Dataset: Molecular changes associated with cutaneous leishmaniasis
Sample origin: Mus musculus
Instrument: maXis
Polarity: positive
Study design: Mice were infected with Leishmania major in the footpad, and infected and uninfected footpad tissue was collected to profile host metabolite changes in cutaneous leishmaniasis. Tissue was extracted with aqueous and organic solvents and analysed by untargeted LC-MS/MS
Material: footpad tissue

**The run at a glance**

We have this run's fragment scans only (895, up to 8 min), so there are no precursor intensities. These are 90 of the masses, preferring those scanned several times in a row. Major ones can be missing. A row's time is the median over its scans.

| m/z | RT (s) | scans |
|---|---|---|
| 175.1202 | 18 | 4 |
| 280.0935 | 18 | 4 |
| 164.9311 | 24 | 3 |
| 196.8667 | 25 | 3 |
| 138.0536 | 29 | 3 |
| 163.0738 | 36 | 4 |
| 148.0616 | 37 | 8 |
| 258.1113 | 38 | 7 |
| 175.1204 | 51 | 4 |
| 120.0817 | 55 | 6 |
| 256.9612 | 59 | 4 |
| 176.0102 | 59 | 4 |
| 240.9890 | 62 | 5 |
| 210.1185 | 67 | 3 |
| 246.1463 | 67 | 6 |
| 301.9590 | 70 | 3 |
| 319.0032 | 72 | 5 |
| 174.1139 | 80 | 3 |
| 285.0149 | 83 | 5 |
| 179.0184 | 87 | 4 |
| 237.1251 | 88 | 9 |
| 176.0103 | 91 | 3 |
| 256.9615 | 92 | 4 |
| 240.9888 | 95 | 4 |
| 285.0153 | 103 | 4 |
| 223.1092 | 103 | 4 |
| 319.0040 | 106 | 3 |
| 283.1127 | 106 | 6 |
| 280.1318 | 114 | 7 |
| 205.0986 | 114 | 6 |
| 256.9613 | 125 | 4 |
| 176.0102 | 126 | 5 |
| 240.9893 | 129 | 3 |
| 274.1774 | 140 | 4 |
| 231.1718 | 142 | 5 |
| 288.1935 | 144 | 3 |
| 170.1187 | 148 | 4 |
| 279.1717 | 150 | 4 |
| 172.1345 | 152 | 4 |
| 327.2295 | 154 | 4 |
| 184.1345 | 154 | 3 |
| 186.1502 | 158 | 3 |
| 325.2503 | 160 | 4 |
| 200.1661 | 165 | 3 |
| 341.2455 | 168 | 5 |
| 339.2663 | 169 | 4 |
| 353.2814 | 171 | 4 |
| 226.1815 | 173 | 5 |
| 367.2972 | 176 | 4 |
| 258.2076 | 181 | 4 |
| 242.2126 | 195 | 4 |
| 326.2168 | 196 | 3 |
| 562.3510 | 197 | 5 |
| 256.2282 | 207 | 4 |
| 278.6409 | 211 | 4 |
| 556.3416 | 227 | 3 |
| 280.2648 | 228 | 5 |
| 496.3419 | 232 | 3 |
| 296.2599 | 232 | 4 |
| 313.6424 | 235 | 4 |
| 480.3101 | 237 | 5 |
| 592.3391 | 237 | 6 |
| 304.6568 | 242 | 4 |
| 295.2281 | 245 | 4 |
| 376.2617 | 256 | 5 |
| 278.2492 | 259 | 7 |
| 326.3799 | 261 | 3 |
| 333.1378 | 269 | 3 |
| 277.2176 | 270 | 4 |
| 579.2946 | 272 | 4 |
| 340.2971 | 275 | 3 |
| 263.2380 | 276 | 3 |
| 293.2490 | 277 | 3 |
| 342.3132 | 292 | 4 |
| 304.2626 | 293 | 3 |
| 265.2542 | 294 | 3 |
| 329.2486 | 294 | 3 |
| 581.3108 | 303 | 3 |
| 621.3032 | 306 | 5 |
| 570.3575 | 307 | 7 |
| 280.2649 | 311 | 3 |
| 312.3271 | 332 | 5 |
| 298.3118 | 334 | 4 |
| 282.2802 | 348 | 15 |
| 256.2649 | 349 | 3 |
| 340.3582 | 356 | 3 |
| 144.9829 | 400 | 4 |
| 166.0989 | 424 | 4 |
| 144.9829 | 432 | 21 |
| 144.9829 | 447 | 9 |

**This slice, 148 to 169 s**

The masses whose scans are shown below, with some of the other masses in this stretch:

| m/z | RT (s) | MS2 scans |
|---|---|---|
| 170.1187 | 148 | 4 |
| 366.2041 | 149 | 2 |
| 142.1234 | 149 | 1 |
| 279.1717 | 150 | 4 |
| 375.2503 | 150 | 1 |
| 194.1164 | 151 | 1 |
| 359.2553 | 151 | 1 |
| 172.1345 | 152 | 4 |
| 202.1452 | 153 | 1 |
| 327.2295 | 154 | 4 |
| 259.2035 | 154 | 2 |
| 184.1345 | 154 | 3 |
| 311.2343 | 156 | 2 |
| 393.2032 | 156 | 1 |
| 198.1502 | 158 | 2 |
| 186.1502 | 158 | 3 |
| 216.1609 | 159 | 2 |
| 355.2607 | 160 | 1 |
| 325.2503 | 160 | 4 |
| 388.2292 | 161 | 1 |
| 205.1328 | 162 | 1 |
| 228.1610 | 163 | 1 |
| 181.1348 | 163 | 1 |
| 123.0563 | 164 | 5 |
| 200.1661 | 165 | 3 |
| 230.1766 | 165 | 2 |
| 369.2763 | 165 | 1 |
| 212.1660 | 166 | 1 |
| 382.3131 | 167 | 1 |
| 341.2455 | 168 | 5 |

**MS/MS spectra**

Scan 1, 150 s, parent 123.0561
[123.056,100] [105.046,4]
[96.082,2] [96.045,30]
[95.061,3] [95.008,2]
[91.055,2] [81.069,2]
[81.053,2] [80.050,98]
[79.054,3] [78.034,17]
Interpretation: Level 2: Nicotinamide | C6H6N2O | [M+H]+ | NC(=O)c1cccnc1 Alternative with the same formula: Isonicotinamide (NC(=O)c1ccncc1). (Pyridines and derivatives).
Peaks: 123.056 C6H7N2O+ (precursor); 96.045 C5H6NO+ (HCN lost); 80.050 C5H6N+ (HNCO lost); 78.034 C5H4N+ (CH3NO lost)

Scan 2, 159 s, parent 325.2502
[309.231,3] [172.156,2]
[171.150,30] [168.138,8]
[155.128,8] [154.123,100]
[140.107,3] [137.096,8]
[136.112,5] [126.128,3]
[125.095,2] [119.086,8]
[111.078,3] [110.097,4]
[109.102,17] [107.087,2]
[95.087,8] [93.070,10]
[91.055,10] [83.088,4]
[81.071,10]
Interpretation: Likely formula C18H32N2O3 ([M+H]+, ion C18H33N2O3+). Estimated probability 0.82.
Peaks: 171.150 C9H19N2O+; 168.138 C10H18NO+; 154.123 C9H16NO+; 137.096 C9H13O+; 136.112 C9H14N+; 119.086 C9H11+; 109.102 C8H13+; 95.087 C7H11+; 93.070 C7H9+; 91.055 C7H7+; 81.071 C6H9+

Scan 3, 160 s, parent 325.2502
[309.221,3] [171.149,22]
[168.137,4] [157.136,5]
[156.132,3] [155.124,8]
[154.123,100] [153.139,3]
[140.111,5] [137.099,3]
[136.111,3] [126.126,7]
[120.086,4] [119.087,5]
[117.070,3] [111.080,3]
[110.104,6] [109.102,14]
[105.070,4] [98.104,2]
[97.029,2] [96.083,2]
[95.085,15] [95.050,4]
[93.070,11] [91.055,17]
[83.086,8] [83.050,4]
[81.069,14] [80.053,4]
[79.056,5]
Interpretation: Ion formula probably C18H33N2O3+. Estimated probability 0.75.
Peaks: 171.149 C9H19N2O+; 154.123 C9H16NO+; 126.126 C8H16N+; 119.087 C9H11+; 109.102 C8H13+; 95.085 C7H11+; 93.070 C7H9+; 91.055 C7H7+; 83.086 C6H11+; 83.050 C5H7O+; 81.069 C6H9+

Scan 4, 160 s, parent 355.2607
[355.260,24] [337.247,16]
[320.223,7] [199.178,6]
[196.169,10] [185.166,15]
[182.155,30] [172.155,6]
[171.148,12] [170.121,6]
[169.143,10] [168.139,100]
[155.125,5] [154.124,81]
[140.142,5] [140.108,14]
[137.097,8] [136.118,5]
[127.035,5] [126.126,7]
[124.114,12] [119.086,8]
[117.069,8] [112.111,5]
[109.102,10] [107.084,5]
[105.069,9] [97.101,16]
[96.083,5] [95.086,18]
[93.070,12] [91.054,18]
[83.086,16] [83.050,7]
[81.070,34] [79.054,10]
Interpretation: The ion is C19H35N2O4+. Estimated probability 0.99.
Peaks: 355.260 C19H35N2O4+ (precursor); 337.247 C19H33N2O3+ (H2O lost); 320.223 C19H30NO3+ (H2O + NH3 lost); 196.169 C12H22NO+; 185.166 C10H21N2O+; 182.155 C11H20NO+; 171.148 C9H19N2O+; 168.139 C10H18NO+; 154.124 C9H16NO+; 140.142 C9H18N+; 140.108 C8H14NO+; 137.097 C9H13O+; 124.114 C8H14N+; 119.086 C9H11+; 117.069 C9H9+; 112.111 C7H14N+; 109.102 C8H13+; 107.084 C8H11+; 105.069 C8H9+; 97.101 C7H13+; 95.086 C7H11+; 93.070 C7H9+; 91.054 C7H7+; 83.086 C6H11+; 83.050 C5H7O+; 81.070 C6H9+; 79.054 C6H7+

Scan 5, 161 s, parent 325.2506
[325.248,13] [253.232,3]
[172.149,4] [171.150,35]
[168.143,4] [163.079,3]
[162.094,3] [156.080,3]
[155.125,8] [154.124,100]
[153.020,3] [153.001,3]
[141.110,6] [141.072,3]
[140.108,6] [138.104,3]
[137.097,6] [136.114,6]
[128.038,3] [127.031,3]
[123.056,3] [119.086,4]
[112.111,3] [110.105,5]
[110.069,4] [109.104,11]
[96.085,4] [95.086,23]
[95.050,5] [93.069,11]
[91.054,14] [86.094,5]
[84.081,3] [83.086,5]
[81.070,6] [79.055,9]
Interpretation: Ion formula probably C18H33N2O3+. Estimated probability 0.75.
Peaks: 325.248 C18H33N2O3+ (precursor); 171.150 C9H19N2O+; 154.124 C9H16NO+; 140.108 C8H14NO+; 137.097 C9H13O+; 136.114 C9H14N+; 119.086 C9H11+; 95.086 C7H11+; 95.050 C6H7O+; 93.069 C7H9+; 91.054 C7H7+; 83.086 C6H11+; 81.070 C6H9+; 79.055 C6H7+

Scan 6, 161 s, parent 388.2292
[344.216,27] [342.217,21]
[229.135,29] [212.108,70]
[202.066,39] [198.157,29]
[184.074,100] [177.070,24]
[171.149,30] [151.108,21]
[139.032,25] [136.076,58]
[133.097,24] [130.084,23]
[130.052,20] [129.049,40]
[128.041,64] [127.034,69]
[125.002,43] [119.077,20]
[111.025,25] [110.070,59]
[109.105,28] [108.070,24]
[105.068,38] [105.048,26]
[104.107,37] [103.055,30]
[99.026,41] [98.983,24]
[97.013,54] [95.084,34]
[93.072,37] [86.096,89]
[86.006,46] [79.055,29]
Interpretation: Fragments with one fitting formula: 104.107 C5H14NO+, 93.072 C7H9+, 86.096 C5H12N+, 79.055 C6H7+. Often a marker: 104.107 (choline); isomers are possible.

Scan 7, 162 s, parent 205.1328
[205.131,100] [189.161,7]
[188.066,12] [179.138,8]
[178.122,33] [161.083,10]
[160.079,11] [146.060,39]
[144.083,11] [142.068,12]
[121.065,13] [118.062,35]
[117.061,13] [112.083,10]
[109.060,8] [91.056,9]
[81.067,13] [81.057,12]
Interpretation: Precursor loses HCN to 178.122, C3H9N to 146.060.

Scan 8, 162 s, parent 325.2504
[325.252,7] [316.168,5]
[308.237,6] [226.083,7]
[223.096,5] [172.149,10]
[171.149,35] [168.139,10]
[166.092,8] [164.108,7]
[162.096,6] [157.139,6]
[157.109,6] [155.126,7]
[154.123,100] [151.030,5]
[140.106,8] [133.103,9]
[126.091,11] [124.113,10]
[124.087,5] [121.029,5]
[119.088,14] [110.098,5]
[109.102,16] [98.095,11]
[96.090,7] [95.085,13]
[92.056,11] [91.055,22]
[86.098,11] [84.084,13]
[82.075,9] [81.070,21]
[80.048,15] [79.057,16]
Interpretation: Ion formula probably C18H33N2O3+. This scan alone may not settle the call. Estimated probability 0.72.
Peaks: 325.252 C18H33N2O3+ (precursor); 171.149 C9H19N2O+; 168.139 C10H18NO+; 164.108 C10H14NO+; 154.123 C9H16NO+; 140.106 C8H14NO+; 133.103 C10H13+; 126.091 C7H12NO+; 124.113 C8H14N+; 121.029 C7H5O2+; 119.088 C9H11+; 110.098 C7H12N+; 109.102 C8H13+; 98.095 C6H12N+; 95.085 C7H11+; 91.055 C7H7+; 86.098 C5H12N+; 81.070 C6H9+; 80.048 C5H6N+

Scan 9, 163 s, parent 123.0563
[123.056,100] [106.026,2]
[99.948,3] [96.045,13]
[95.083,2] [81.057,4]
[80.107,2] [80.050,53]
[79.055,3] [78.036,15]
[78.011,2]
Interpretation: [M+H]+ of C6H6N2O, probably Nicotinamide, NC(=O)c1cccnc1. Estimated probability 0.89. Class: Pyridines and derivatives.
Ranked candidates for C6H6N2O [M+H]+: Nicotinamide, NC(=O)c1cccnc1: 0.89; not listed: 0.11
Peaks: 123.056 C6H7N2O+ (precursor); 96.045 C5H6NO+ (HCN lost); 80.050 C5H6N+ (HNCO lost)

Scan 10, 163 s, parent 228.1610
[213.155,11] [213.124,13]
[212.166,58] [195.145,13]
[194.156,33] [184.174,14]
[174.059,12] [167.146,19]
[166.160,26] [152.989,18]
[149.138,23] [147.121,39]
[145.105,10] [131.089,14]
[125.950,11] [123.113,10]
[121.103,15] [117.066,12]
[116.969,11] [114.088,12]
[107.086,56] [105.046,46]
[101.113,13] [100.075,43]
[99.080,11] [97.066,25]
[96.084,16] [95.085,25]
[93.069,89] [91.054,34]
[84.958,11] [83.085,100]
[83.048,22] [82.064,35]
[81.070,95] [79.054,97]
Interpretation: Tentatively the lipid FA 10:1 amide of glycine (C12H21NO3, [M+H]+). Estimated probability 0.60.
Peaks: 166.160 C11H20N+ (CH2O3 lost); 121.103 C9H13+; 107.086 C8H11+; 100.075 C5H10NO+; 99.080 C6H11O+; 97.066 C6H9O+; 95.085 C7H11+; 93.069 C7H9+; 91.054 C7H7+; 83.085 C6H11+; 83.048 C5H7O+; 82.064 C5H8N+; 81.070 C6H9+; 79.054 C6H7+

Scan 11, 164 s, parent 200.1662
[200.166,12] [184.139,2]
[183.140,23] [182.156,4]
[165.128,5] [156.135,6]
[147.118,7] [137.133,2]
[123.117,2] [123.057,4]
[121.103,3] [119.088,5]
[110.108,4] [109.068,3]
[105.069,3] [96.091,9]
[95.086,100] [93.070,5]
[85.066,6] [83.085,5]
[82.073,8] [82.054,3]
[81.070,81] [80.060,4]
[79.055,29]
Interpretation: Ion formula probably C11H22NO2+. Estimated probability 0.82.
Peaks: 200.166 C11H22NO2+ (precursor); 183.140 C11H19O2+ (NH3 lost); 165.128 C11H17O+ (H2O + NH3 lost); 147.118 C11H15+ (2 H2O + NH3 lost); 119.088 C9H11+; 95.086 C7H11+; 93.070 C7H9+; 85.066 C5H9O+; 83.085 C6H11+; 81.070 C6H9+; 79.055 C6H7+

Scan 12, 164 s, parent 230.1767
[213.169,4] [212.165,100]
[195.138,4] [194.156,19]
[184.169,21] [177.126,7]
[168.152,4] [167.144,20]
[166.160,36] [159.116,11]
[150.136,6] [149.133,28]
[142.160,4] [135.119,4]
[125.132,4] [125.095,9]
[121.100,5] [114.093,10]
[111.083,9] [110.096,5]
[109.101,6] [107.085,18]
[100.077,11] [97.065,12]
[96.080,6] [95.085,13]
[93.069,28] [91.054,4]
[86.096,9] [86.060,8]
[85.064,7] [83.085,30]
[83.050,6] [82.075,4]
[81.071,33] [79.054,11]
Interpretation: Likely formula C12H23NO3 ([M+H]+, ion C12H24NO3+). Estimated probability 0.95. Class: Fatty Acyls.
Ranked candidates for C12H23NO3 [M+H]+: 12-amino-12-oxododecanoic acid, NC(=O)CCCCCCCCCCC(=O)O (in silico): 0.21; not listed: 0.79
Peaks: 212.165 C12H22NO2+ (H2O lost); 194.156 C12H20NO+ (2 H2O lost); 184.169 C11H22NO+ (CH2O2 lost); 177.126 C12H17O+ (2 H2O + NH3 lost); 167.144 C11H19O+ (CH5NO2 lost); 166.160 C11H20N+ (CH2O2 + H2O lost); 159.116 C12H15+; 149.133 C11H17+; 142.160 C9H20N+ (C3H4O3 lost); 125.095 C8H13O+; 121.100 C9H13+; 114.093 C6H12NO+; 110.096 C7H12N+; 109.101 C8H13+; 107.085 C8H11+; 100.077 C5H10NO+; 97.065 C6H9O+; 96.080 C6H10N+; 95.085 C7H11+; 93.069 C7H9+; 86.096 C5H12N+; 86.060 C4H8NO+; 85.064 C5H9O+; 83.085 C6H11+; 83.050 C5H7O+; 81.071 C6H9+; 79.054 C6H7+

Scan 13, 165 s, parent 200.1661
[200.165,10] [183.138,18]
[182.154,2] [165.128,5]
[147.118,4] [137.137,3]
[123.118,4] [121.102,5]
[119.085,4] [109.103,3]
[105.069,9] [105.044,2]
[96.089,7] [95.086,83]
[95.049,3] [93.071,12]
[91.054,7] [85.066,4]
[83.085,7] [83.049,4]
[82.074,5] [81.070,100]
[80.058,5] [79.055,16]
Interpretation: Ion formula probably C11H22NO2+. Estimated probability 0.82.
Peaks: 200.165 C11H22NO2+ (precursor); 183.138 C11H19O2+ (NH3 lost); 165.128 C11H17O+ (H2O + NH3 lost); 123.118 C9H15+ (C2H7NO2 lost); 121.102 C9H13+; 105.069 C8H9+; 95.086 C7H11+; 93.071 C7H9+; 91.054 C7H7+; 85.066 C5H9O+; 83.085 C6H11+; 81.070 C6H9+; 79.055 C6H7+

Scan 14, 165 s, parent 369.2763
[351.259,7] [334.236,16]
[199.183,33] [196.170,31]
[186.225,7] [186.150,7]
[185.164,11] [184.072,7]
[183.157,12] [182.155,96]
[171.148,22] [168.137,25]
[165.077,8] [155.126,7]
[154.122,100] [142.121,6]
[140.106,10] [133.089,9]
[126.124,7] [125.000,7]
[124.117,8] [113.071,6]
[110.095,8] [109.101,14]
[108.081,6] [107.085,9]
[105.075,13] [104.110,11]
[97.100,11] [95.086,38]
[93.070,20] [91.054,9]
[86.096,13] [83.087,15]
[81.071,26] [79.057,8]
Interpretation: Ion formula probably C20H37N2O4+. This scan alone may not settle the call. Estimated probability 0.69.
Ranked candidates for C20H36N2O4 [M+H]+: NCC1(CC(=O)OCCOC(=O)CC2(CN)CCCCC2)CCCCC1: 0.24; not listed: 0.76
Peaks: 334.236 C20H32NO3+ (H2O + NH3 lost); 199.183 C11H23N2O+; 196.170 C12H22NO+; 186.150 C10H20NO2+; 185.164 C10H21N2O+; 182.155 C11H20NO+; 171.148 C9H19N2O+; 168.137 C10H18NO+; 154.122 C9H16NO+; 142.121 C8H16NO+; 140.106 C8H14NO+; 125.000 C4HN2O3+; 113.071 C5H9N2O+; 110.095 C7H12N+; 109.101 C8H13+; 108.081 C7H10N+; 107.085 C8H11+; 97.100 C7H13+; 95.086 C7H11+; 93.070 C7H9+; 91.054 C7H7+; 86.096 C5H12N+; 83.087 C6H11+; 81.071 C6H9+

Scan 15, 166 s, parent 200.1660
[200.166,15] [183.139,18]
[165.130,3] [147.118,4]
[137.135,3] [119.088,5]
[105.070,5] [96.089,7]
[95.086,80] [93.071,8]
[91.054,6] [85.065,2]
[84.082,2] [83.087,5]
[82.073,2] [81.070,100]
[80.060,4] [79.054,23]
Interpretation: Ion formula probably C11H22NO2+. Estimated probability 0.82.
Peaks: 200.166 C11H22NO2+ (precursor); 183.139 C11H19O2+ (NH3 lost); 105.070 C8H9+; 95.086 C7H11+; 93.071 C7H9+; 91.054 C7H7+; 83.087 C6H11+; 81.070 C6H9+; 79.054 C6H7+

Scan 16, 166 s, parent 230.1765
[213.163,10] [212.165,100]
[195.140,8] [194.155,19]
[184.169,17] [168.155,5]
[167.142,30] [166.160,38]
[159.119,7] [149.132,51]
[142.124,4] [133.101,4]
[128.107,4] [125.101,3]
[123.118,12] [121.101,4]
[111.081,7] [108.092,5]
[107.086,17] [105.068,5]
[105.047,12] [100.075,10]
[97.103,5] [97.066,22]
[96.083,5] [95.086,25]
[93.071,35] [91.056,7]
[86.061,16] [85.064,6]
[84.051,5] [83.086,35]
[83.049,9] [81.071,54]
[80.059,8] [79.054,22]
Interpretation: Likely formula C12H23NO3 ([M+H]+, ion C12H24NO3+). Estimated probability 0.94. Class: Fatty Acyls.
Ranked candidates for C12H23NO3 [M+H]+: 12-amino-12-oxododecanoic acid, NC(=O)CCCCCCCCCCC(=O)O (in silico): 0.21; not listed: 0.79
Peaks: 212.165 C12H22NO2+ (H2O lost); 195.140 C12H19O2+ (H2O + NH3 lost); 194.155 C12H20NO+ (2 H2O lost); 184.169 C11H22NO+ (CH2O2 lost); 167.142 C11H19O+ (CH5NO2 lost); 166.160 C11H20N+ (CH2O2 + H2O lost); 159.119 C12H15+; 149.132 C11H17+; 142.124 C8H16NO+ (C4H8O2 lost); 133.101 C10H13+; 128.107 C7H14NO+; 123.118 C9H15+; 111.081 C7H11O+; 107.086 C8H11+; 105.068 C8H9+; 100.075 C5H10NO+; 97.103 C7H13+; 97.066 C6H9O+; 96.083 C6H10N+; 95.086 C7H11+; 93.071 C7H9+; 91.056 C7H7+; 86.061 C4H8NO+; 85.064 C5H9O+; 83.086 C6H11+; 83.049 C5H7O+; 81.071 C6H9+; 79.054 C6H7+

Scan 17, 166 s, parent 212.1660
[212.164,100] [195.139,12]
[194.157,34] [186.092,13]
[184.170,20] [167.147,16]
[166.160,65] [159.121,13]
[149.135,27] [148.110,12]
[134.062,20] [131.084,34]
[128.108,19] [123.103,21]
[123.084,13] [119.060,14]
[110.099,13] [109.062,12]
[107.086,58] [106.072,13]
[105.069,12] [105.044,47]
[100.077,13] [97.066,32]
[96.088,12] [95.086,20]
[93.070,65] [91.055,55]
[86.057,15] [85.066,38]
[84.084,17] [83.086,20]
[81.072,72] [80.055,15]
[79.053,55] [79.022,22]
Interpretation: Appears at about the same time as scan 12, and the two masses fit one molecule, C12H23NO3, as [M+H]+ there and [M+H-H2O]+ here. So this ion is probably C12H22NO2+.
Peaks: 212.164 C12H22NO2+ (precursor); 195.139 C12H19O2+ (NH3 lost); 184.170 C11H22NO+ (CO lost); 166.160 C11H20N+ (CH2O2 lost); 131.084 C10H11+; 128.108 C7H14NO+ (C5H8O lost); 110.099 C7H12N+; 107.086 C8H11+; 105.069 C8H9+; 100.077 C5H10NO+; 97.066 C6H9O+; 95.086 C7H11+; 93.070 C7H9+; 91.055 C7H7+; 85.066 C5H9O+; 83.086 C6H11+; 79.053 C6H7+

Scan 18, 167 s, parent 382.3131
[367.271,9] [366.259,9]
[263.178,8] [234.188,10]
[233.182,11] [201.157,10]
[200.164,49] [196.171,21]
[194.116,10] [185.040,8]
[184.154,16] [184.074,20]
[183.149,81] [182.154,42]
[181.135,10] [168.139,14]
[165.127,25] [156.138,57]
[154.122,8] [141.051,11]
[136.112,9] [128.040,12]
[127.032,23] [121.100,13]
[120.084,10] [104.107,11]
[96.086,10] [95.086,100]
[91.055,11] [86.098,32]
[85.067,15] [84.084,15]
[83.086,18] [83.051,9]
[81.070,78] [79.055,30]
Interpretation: Fragments with one fitting formula: 104.107 C5H14NO+, 86.098 C5H12N+, 85.067 C5H9O+, 83.086 C6H11+, 79.055 C6H7+.

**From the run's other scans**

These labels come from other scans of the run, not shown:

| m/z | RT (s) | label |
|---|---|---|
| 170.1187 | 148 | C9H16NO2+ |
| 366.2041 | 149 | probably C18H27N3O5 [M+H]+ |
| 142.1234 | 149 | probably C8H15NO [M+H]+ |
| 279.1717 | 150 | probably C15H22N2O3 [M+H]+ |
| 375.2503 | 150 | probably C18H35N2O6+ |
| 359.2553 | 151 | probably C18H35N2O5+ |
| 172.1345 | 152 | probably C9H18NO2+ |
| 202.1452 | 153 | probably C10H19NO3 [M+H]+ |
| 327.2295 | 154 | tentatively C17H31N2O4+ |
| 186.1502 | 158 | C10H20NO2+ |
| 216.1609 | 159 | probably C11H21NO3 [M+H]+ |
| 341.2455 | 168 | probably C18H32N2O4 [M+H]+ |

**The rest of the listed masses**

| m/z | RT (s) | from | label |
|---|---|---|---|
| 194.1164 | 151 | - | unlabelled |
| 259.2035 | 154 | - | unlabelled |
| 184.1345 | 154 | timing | probably [M+H-H2O]+ of the molecule that gives 202.1452 (C10H19NO3) |
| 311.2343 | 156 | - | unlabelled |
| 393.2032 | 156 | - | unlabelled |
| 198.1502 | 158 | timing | probably [M+H-H2O]+ of the molecule that gives 216.1609 (C11H21NO3) |
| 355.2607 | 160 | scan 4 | C19H35N2O4+ |
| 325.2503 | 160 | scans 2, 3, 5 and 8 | probably C18H32N2O3 [M+H]+ |
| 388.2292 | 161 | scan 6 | unlabelled |
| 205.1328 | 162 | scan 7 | unlabelled |
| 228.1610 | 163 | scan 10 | tentatively FA 10:1 amide of glycine, C12H21NO3 [M+H]+ |
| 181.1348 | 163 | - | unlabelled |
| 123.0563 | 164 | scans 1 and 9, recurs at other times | putatively Nicotinamide or an isomer, C6H6N2O [M+H]+ (perhaps background, or a peak's tail) |
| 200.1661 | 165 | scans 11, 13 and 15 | tentatively C11H22NO2+ |
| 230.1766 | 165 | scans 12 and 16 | probably C12H23NO3 [M+H]+ |
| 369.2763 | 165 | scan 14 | tentatively C20H37N2O4+ |
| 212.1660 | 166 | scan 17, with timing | probably [M+H-H2O]+ of the molecule that gives 230.1766 (C12H23NO3) |
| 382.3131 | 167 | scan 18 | unlabelled |

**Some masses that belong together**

- At 153 s, 2 masses probably come from one molecule, C10H19NO3: 202.1452 [M+H]+ and 184.1345 [M+H-H2O]+.
- At 159 s, 2 masses probably come from one molecule, C11H21NO3: 216.1609 [M+H]+ and 198.1502 [M+H-H2O]+.
- At 165 s, 2 masses probably come from one molecule, C12H23NO3: 230.1766 [M+H]+ and 212.1660 [M+H-H2O]+.